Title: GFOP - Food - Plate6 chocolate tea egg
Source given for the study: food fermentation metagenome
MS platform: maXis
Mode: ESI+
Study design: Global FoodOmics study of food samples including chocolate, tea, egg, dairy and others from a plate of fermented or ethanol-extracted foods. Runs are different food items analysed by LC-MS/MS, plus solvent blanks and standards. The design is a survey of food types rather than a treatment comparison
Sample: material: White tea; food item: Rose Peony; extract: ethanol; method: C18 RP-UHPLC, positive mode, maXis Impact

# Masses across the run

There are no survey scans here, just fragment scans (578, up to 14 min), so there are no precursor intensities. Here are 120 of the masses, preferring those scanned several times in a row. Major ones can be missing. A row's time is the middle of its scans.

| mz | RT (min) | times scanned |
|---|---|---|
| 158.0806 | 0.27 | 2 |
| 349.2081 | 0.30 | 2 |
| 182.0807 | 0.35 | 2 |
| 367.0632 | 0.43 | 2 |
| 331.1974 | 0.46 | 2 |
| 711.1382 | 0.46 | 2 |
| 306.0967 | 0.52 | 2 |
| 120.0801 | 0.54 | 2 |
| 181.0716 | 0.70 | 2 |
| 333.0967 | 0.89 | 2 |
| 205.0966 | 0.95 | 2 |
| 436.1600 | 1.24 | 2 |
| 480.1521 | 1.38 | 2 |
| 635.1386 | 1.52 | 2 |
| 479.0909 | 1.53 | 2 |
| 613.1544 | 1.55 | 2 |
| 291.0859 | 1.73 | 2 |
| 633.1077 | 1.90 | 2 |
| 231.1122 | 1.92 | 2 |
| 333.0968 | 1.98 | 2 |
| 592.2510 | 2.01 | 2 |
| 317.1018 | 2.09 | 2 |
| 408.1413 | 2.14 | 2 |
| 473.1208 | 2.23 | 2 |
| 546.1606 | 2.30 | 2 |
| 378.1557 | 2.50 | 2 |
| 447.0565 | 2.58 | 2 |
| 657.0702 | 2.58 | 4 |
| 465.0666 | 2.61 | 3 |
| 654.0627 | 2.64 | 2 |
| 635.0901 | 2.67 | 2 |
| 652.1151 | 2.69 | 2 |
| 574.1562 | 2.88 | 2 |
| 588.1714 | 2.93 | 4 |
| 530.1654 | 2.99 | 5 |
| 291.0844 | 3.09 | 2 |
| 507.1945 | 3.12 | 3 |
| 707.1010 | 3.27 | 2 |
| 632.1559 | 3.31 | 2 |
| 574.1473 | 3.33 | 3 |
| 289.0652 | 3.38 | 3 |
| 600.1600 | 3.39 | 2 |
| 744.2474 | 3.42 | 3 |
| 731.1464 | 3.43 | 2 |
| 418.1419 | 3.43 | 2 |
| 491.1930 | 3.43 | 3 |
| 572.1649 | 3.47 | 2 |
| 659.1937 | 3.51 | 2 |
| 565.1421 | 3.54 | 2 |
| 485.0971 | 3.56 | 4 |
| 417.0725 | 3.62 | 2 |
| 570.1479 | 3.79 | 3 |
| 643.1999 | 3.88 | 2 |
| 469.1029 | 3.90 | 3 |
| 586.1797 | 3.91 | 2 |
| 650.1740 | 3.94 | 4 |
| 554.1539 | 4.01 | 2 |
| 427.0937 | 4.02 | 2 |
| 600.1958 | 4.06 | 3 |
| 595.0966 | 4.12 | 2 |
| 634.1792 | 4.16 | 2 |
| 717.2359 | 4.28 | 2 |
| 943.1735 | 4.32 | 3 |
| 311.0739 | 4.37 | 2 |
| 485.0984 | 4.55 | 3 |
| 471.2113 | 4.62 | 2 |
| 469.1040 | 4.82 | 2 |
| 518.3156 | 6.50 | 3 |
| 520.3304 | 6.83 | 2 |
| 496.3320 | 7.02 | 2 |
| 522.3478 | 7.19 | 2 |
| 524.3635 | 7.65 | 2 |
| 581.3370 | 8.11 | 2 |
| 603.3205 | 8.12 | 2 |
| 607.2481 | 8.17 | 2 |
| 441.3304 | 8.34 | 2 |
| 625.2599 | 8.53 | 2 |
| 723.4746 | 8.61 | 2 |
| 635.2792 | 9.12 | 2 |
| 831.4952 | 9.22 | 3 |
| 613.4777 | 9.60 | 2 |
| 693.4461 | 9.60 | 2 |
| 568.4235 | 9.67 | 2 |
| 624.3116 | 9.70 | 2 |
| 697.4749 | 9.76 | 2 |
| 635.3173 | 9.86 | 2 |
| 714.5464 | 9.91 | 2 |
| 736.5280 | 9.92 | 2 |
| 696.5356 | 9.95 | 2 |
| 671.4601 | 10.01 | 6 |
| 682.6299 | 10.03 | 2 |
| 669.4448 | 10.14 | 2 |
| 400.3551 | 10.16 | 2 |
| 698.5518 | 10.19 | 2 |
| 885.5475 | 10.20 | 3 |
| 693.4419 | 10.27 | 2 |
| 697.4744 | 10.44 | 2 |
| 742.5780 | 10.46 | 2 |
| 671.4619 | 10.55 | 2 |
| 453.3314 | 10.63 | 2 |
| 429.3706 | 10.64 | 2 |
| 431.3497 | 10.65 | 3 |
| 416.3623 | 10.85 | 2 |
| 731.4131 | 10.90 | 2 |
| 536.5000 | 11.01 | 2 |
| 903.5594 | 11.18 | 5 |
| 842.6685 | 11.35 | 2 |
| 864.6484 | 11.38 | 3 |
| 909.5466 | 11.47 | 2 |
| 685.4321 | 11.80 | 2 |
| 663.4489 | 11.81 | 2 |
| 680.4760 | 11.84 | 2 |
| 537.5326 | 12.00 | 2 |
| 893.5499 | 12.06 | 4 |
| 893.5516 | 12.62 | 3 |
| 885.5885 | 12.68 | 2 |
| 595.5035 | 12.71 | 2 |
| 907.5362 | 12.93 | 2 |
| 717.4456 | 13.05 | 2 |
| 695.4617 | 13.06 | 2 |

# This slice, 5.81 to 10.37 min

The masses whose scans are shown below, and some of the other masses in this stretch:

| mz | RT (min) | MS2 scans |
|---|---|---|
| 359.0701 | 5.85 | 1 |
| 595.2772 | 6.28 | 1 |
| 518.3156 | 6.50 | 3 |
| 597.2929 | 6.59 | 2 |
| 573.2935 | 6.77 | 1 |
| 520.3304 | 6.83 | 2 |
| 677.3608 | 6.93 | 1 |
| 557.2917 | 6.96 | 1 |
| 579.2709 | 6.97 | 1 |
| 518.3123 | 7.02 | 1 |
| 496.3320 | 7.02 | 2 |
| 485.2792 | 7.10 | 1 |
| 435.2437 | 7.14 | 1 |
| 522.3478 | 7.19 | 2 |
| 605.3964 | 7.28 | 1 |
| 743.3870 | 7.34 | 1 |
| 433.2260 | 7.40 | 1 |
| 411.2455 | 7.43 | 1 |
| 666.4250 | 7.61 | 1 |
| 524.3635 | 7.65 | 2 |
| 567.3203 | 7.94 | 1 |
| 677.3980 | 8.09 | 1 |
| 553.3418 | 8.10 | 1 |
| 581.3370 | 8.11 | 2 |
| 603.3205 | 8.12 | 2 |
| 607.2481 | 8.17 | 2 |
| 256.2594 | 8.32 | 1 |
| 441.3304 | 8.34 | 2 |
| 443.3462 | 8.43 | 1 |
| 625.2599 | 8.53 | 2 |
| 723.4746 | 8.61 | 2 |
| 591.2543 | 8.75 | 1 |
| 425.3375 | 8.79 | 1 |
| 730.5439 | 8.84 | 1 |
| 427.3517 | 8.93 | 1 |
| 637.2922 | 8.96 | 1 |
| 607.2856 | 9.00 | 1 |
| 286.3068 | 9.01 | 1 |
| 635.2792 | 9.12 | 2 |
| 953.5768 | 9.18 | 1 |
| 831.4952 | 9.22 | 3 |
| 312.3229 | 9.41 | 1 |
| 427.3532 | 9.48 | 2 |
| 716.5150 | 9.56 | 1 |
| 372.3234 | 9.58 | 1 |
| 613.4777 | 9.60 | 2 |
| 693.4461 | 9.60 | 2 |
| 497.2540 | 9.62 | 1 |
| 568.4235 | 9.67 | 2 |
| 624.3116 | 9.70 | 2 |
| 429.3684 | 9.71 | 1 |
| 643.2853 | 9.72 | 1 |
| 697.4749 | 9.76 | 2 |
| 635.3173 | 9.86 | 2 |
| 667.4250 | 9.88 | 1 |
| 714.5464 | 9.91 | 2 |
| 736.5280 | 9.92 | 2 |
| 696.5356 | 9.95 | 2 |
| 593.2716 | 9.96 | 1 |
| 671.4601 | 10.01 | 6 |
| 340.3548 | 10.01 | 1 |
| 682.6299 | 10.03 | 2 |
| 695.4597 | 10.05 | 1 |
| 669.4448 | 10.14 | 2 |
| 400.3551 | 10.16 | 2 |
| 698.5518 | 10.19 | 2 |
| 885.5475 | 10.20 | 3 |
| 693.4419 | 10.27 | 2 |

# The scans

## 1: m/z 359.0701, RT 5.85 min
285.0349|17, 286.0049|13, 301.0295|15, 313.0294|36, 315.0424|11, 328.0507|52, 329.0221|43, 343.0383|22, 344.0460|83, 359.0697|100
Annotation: Tentative formulas, best first: C13H15N2O10+ 0.12. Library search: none.

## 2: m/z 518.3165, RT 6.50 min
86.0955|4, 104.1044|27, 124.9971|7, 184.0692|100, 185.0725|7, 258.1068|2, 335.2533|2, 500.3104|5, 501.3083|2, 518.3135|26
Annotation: Best ion formula, uncertain: C22H48NO12+. This spectrum alone may not be enough to confirm it. Some main peaks are unassigned, so the spectrum may be mixed.

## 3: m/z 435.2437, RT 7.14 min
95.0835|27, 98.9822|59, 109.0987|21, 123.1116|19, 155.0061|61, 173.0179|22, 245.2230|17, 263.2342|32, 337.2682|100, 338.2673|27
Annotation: No confident formula. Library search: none.

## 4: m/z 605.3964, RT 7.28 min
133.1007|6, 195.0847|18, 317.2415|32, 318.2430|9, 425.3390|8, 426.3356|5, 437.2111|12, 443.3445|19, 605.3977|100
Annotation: Losses from the precursor: C6H10O5 to 443.3445. Low-mass fragments fit 133.1007 C10H13+. No confident formula. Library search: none.

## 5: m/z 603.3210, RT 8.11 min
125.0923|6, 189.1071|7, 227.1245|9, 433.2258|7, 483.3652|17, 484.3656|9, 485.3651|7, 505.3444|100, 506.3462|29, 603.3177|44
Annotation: Tentatively the lipid PA 25:1;O2 (C28H53O10P, [M+Na]+). Estimated probability 0.63.
Peak formulas, by exact mass:
  125.0923 C6H14NaO+
  227.1245 C10H20NaO4+
  483.3652 C26H52NaO6+
  505.3444 C28H50NaO6+
  603.3177 precursor

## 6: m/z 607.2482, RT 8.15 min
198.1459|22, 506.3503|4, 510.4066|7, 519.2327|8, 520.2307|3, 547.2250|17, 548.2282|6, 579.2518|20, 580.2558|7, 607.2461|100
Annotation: Losses from the precursor: CO to 579.2518, C2H4O2 to 547.2250. No confident formula. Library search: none.

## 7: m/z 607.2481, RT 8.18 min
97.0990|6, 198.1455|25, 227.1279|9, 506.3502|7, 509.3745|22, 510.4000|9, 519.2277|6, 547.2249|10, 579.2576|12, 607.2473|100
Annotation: Losses from the precursor: C2H4O2 to 547.2249. No confident formula. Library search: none.

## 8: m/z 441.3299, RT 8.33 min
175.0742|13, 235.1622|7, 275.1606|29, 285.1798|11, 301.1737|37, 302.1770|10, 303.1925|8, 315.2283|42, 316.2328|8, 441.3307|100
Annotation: No confident formula. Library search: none.

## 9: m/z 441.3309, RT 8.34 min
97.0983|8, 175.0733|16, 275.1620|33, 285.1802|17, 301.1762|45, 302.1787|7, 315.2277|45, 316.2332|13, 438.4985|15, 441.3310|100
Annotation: No confident formula. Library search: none.

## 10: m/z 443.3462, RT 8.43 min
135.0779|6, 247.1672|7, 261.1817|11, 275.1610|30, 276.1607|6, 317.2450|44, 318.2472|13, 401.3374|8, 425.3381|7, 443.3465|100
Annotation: No confident formula. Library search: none.

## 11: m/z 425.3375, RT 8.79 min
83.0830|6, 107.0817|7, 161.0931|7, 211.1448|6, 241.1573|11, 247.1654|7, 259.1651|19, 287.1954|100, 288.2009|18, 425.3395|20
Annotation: Tentative formulas, best first: C24H45N2O4+ 0.25. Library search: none.

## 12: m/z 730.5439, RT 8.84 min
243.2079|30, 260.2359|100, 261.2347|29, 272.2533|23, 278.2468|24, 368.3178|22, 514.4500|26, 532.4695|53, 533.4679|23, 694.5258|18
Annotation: Likely the lipid HexCer 34:2;O4 (C40H75NO10, [M+H]+). Estimated probability 0.80.
Peak formulas, by exact mass:
  243.2079 C18H27+
  260.2359 C18H30N+
  278.2468 C18H32NO+
  532.4695 C34H62NO3+
  533.4679 C38H61O+
  694.5258 C40H72NO8+

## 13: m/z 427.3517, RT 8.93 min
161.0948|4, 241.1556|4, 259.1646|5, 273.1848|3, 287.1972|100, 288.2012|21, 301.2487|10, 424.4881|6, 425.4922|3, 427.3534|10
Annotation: Tentative formulas, best first: C24H47N2O4+ 0.69. The first would be C24H46N2O4 as [M+H]+. If C24H47N2O4+: peaks explained: 301.2487 C16H33N2O3+, 259.1646 C12H23N2O4+. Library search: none.

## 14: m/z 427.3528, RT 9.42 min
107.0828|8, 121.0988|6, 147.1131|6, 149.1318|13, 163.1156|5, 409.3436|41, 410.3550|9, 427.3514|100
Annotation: Low-mass fragments fit 149.1318 C11H17+. Tentative formulas, best first: C27H48NaO2+ 0.29. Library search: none.

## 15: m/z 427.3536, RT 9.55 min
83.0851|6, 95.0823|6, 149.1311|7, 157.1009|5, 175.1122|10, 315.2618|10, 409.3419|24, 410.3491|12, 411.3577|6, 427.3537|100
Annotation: Best ion formula, uncertain: C29H47O2+. This scan alone may not settle the call.

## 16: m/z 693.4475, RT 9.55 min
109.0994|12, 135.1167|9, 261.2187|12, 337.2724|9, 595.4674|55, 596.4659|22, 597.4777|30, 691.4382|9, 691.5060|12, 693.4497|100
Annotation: Likely the lipid PA 36:6 (C39H65O8P, [M+H]+).

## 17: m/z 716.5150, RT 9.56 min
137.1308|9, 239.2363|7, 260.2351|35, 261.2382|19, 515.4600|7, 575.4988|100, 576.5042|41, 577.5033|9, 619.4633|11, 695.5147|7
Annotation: Likely formula C39H74NO8P ([M+H]+, ion C39H75NO8P+). Estimated probability 0.93.
Peak formulas, by exact mass:
  137.1308 C10H17+
  239.2363 C16H31O+
  260.2351 C18H30N+
  515.4600 C38H59+
  575.4988 C37H67O4+
  619.4633 C34H68O7P+

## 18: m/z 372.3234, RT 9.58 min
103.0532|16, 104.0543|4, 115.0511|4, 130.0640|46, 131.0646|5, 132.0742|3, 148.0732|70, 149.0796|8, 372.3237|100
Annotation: Low-mass fragments fit 130.0640 C9H8N+, 103.0532 C8H7+. No confident formula. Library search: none.

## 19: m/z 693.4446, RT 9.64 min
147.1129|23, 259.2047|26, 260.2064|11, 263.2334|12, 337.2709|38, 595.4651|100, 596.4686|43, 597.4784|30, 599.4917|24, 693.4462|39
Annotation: Best ion formula, uncertain: C39H66O8P+. This scan alone may not settle the call. Estimated probability 0.73.
Peak formulas, by exact mass:
  259.2047 C18H27O+
  337.2709 C21H37O3+
  595.4651 C39H63O4+
  693.4462 precursor

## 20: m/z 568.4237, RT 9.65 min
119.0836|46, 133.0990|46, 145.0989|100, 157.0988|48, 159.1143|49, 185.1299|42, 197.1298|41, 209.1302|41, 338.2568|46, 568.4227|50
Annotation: No confident formula. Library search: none.

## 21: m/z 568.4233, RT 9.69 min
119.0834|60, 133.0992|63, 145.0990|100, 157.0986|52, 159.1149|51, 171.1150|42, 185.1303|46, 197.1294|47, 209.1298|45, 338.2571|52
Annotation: No confident formula. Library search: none.

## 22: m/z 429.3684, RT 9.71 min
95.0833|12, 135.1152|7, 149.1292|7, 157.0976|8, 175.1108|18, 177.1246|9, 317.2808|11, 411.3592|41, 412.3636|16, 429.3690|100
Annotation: Best ion formula, uncertain: C29H49O2+. This scan alone may not settle the call. Estimated probability 0.76.
Peak formulas, by exact mass:
  135.1152 C10H15+
  175.1108 C12H15O+
  317.2808 C22H37O+
  411.3592 C29H47O+
  429.3690 precursor
Ranked candidates for C29H48O2 [M+H]+:
  0.07 CCC(CCC(C)C1CCC2C3C(=O)C=C4CC(O)CCC4(C)C3CCC12C)C(C)C
  0.06 Stigmastane-3,6-dione, CCC(CCC(C)C1CCC2C3CC(=O)C4CC(=O)CCC4(C)C3CCC12C)C(C)C
  0.03 1alpha-Hydroxyvitamin D5, C=C1C(=CC=C2CCCC3(C)C2CCC3C(C)CCC(CC)C(C)C)CC(O)CC1O
  0.84 something else

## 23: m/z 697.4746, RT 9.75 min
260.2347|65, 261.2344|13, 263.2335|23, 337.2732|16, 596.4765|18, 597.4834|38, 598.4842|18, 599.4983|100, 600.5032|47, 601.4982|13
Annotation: Likely formula C39H69O8P ([M+H]+, ion C39H70O8P+). Estimated probability 0.96. Class: Glycerophospholipids.
Peak formulas, by exact mass:
  337.2732 C21H37O3+
  596.4765 C39H64O4+•
  597.4834 C39H65O4+
  599.4983 C39H67O4+

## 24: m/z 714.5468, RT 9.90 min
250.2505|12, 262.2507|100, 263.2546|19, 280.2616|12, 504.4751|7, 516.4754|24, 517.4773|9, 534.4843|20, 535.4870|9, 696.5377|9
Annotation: Tentatively the lipid HexCer 34:2;O3 (C40H75NO9, [M+H]+). Estimated probability 0.53.
Peak formulas, by exact mass:
  250.2505 C17H32N+
  262.2507 C18H32N+
  280.2616 C18H34NO+
  504.4751 C33H62NO2+
  516.4754 C34H62NO2+
  534.4843 C34H64NO3+
  696.5377 C40H74NO8+

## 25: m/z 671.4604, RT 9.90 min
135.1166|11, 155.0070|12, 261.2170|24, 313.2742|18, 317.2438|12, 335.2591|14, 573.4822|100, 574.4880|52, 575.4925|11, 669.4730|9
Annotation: Best ion formula, uncertain: C37H68O8P+. This scan alone may not settle the call.

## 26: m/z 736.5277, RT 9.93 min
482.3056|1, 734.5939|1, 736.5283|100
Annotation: Elutes with scan 24, and together they fit one molecule, C40H75NO9, as [M+H]+ there and [M+Na]+ here. So this ion is probably C40H75NNaO9+.

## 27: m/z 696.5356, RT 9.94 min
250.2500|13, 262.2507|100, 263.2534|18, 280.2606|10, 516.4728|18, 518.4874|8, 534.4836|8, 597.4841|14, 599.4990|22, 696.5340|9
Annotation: Comes out with scan 24, and together they fit one molecule, C40H75NO9, as [M+H]+ there and [M+H-H2O]+ here. Without that clue: Tentatively the lipid HexCer 34:3;O2 (C40H73NO8, [M+H]+). Estimated probability 0.62.
Peak formulas, by exact mass:
  250.2500 C17H32N+
  262.2507 C18H32N+
  280.2606 C18H34NO+
  516.4728 C34H62NO2+
  518.4874 C34H64NO2+
  534.4836 C34H64NO3+
  597.4841 C39H65O4+
  599.4990 C39H67O4+
  696.5340 precursor

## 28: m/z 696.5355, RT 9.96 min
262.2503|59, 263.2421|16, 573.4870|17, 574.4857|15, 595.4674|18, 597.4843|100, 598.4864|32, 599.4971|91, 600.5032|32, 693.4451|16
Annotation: Comes out with scan 24, and together they fit one molecule, C40H75NO9, as [M+H]+ there and [M+H-H2O]+ here. Going by this scan only: Tentatively the lipid HexCer 34:3;O2 (C40H73NO8, [M+H]+). Estimated probability 0.61.
Peak formulas, by exact mass:
  262.2503 C18H32N+
  573.4870 C37H65O4+
  595.4674 C39H63O4+
  597.4843 C39H65O4+
  599.4971 C39H67O4+

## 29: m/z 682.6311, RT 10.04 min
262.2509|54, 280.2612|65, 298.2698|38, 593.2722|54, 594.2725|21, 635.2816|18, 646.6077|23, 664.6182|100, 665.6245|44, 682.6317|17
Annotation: Likely formula C42H83NO5 ([M+H]+, ion C42H84NO5+). Estimated probability 0.97.
Peak formulas, by exact mass:
  262.2509 C18H32N+
  280.2612 C18H34NO+
  646.6077 C42H80NO3+
  664.6182 C42H82NO4+
  682.6317 precursor

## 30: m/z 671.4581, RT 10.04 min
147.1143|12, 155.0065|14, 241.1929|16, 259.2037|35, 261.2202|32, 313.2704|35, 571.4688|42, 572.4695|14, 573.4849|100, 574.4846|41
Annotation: Likely the lipid PA 34:3 (C37H67O8P, [M+H]+). Estimated probability 0.89.
Peak formulas, by exact mass:
  241.1929 C18H25+
  259.2037 C18H27O+
  261.2202 C18H29O+
  313.2704 C19H37O3+
  571.4688 C37H63O4+
  573.4849 C37H65O4+

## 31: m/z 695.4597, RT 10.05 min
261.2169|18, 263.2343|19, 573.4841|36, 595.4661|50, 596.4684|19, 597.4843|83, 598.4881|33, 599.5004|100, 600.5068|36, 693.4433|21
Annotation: Likely formula C39H67O8P ([M+H]+, ion C39H68O8P+). This scan alone may not settle the call. Estimated probability 0.76.
Peak formulas, by exact mass:
  263.2343 C18H31O+
  573.4841 C37H65O4+
  595.4661 C39H63O4+
  597.4843 C39H65O4+
  599.5004 C39H67O4+
  600.5068 C39H68O4+•

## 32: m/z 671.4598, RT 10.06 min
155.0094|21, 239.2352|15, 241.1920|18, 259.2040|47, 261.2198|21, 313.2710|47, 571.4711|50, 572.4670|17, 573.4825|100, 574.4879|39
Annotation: Likely the lipid PA 34:3 (C37H67O8P, [M+H]+). Estimated probability 0.89.
Peak formulas, by exact mass:
  155.0094 C3H8O5P+
  239.2352 C16H31O+
  259.2040 C18H27O+
  261.2198 C18H29O+
  313.2710 C19H37O3+
  571.4711 C37H63O4+
  573.4825 C37H65O4+

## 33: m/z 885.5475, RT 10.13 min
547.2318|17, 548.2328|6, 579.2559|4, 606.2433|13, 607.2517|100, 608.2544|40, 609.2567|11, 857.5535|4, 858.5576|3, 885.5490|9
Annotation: Likely formula C55H72N4O6 ([M+H]+, ion C55H73N4O6+). Estimated probability 0.89. Class: Tetrapyrroles and derivatives.
Peak formulas, by exact mass:
  547.2318 C33H31N4O4+
  606.2433 C35H34N4O6+•
  607.2517 C35H35N4O6+
  885.5490 precursor

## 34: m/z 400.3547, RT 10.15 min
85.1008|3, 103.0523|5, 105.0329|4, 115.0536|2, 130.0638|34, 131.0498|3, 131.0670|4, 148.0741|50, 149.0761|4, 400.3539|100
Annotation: Tentative formulas, best first: C27H46NO+ 0.56. The first would be C27H45NO as [M+H]+. If C27H46NO+: assigned ions: 148.0741 C9H10NO+, 130.0638 C9H8N+, 105.0329 C7H5O+, 85.1008 C6H13+. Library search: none.

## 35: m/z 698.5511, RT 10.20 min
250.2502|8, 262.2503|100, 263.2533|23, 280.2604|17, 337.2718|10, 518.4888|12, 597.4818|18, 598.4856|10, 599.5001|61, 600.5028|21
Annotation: Tentatively the lipid HexCer 34:2;O2 (C40H75NO8, [M+H]+). Estimated probability 0.83.
Peak formulas, by exact mass:
  250.2502 C17H32N+
  262.2503 C18H32N+
  280.2604 C18H34NO+
  337.2718 C21H37O3+
  518.4888 C34H64NO2+
  597.4818 C39H65O4+
  599.5001 C39H67O4+

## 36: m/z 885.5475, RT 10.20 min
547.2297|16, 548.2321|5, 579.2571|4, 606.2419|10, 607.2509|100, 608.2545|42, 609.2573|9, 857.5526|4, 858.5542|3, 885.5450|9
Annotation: Likely formula C55H72N4O6 ([M+H]+, ion C55H73N4O6+). Estimated probability 0.89. Class: Tetrapyrroles and derivatives.
Peak formulas, by exact mass:
  547.2297 C33H31N4O4+
  606.2419 C35H34N4O6+•
  607.2509 C35H35N4O6+
  885.5450 precursor

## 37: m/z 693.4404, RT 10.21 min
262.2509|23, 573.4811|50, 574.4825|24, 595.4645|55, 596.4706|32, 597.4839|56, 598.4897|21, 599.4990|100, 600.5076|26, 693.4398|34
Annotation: Best ion formula, uncertain: C37H67NaO8P+. Estimated probability 0.86.
Peak formulas, by exact mass:
  573.4811 C35H66NaO4+
  595.4645 C37H64NaO4+
  596.4706 C37H65NaO4+•
  597.4839 C37H66NaO4+
  693.4398 precursor

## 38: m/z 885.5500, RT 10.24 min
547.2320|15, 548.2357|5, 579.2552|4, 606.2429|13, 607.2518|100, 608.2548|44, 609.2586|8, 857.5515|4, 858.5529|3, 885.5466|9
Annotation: Likely formula C55H72N4O6 ([M+H]+, ion C55H73N4O6+). Estimated probability 0.89.
Peak formulas, by exact mass:
  547.2320 C33H31N4O4+
  606.2429 C35H34N4O6+•
  607.2518 C35H35N4O6+
  885.5466 precursor

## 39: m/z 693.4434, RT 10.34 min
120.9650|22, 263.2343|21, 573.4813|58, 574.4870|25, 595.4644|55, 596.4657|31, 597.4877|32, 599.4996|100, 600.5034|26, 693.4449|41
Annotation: Best ion formula, uncertain: C37H67NaO8P+.

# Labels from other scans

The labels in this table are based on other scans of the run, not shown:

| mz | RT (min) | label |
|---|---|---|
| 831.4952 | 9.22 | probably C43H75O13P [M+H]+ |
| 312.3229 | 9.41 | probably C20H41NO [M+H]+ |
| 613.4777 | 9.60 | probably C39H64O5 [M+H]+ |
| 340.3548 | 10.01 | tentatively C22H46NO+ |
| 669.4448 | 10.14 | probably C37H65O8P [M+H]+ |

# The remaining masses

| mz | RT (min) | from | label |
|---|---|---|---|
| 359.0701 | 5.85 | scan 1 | unknown |
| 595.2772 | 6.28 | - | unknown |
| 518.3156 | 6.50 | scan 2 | tentatively C22H48NO12+ (the spectrum may be mixed) |
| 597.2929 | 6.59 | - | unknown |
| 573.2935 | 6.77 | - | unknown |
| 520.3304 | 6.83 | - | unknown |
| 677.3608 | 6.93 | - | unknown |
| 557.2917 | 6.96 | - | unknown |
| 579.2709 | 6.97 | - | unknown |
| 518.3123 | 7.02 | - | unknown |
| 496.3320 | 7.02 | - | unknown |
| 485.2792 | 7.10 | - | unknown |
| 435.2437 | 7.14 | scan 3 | unknown |
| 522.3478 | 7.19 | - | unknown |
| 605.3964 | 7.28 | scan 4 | unknown |
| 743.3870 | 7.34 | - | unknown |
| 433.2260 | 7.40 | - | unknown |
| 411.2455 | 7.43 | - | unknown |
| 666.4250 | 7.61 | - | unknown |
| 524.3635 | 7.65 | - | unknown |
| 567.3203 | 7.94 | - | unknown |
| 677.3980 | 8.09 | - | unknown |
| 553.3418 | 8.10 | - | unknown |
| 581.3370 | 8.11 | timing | probably [M+H]+ of the molecule that gives 603.3205 (tentatively PA 25:1;O2) |
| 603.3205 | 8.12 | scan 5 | tentatively PA 25:1;O2, C28H53O10P [M+Na]+ |
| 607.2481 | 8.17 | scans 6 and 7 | unknown |
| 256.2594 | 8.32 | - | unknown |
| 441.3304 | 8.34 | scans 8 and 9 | unknown |
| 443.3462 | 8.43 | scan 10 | unknown |
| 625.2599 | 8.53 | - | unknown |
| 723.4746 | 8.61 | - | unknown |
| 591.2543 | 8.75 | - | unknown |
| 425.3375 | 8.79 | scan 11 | unknown |
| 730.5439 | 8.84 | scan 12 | likely HexCer 34:2;O4, C40H75NO10 [M+H]+ |
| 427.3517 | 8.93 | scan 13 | unknown |
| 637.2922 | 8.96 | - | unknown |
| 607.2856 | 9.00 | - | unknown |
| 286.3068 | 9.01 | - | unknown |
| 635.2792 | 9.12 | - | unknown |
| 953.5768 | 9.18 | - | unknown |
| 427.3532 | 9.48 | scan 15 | tentatively C29H47O2+ |
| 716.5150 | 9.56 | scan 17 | probably C39H74NO8P [M+H]+ |
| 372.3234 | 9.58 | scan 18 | unknown |
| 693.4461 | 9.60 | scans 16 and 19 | likely PA 36:6, C39H65O8P [M+H]+ |
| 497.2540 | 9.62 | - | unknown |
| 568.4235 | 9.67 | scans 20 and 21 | unknown |
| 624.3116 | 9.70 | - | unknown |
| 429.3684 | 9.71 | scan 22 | tentatively C29H49O2+ |
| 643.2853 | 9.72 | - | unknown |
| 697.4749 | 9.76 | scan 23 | probably C39H69O8P [M+H]+ |
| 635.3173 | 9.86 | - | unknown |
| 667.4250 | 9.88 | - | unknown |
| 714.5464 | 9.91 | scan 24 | tentatively HexCer 34:2;O3, C40H75NO9 [M+H]+ |
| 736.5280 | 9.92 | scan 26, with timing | probably [M+Na]+ of the molecule that gives 714.5464 (tentatively HexCer 34:2;O3) |
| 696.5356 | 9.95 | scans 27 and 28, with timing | tentatively HexCer 34:3;O2, C40H73NO8 [M+H]+, though it may just be [M+H-H2O]+ of the molecule that gives 714.5464 (tentatively HexCer 34:2;O3) |
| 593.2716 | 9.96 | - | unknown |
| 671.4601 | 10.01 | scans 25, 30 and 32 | likely PA 34:3, C37H67O8P [M+H]+ |
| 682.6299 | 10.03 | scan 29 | probably C42H83NO5 [M+H]+ |
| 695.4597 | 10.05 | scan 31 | probably C39H67O8P [M+H]+ |
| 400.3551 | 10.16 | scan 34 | unknown |
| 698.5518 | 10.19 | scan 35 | tentatively HexCer 34:2;O2, C40H75NO8 [M+H]+ |
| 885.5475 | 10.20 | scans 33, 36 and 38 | probably C55H72N4O6 [M+H]+ |
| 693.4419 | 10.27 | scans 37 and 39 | tentatively C37H67NaO8P+ |

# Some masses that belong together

- At 8.12 min, 2 masses probably come from one molecule, tentatively PA 25:1;O2 (C28H53O10P): 603.3205 [M+Na]+ and 581.3370 [M+H]+.
- At 9.91 min, 2 masses probably come from one molecule, tentatively HexCer 34:2;O3 (C40H75NO9): 714.5464 [M+H]+ and 736.5280 [M+Na]+.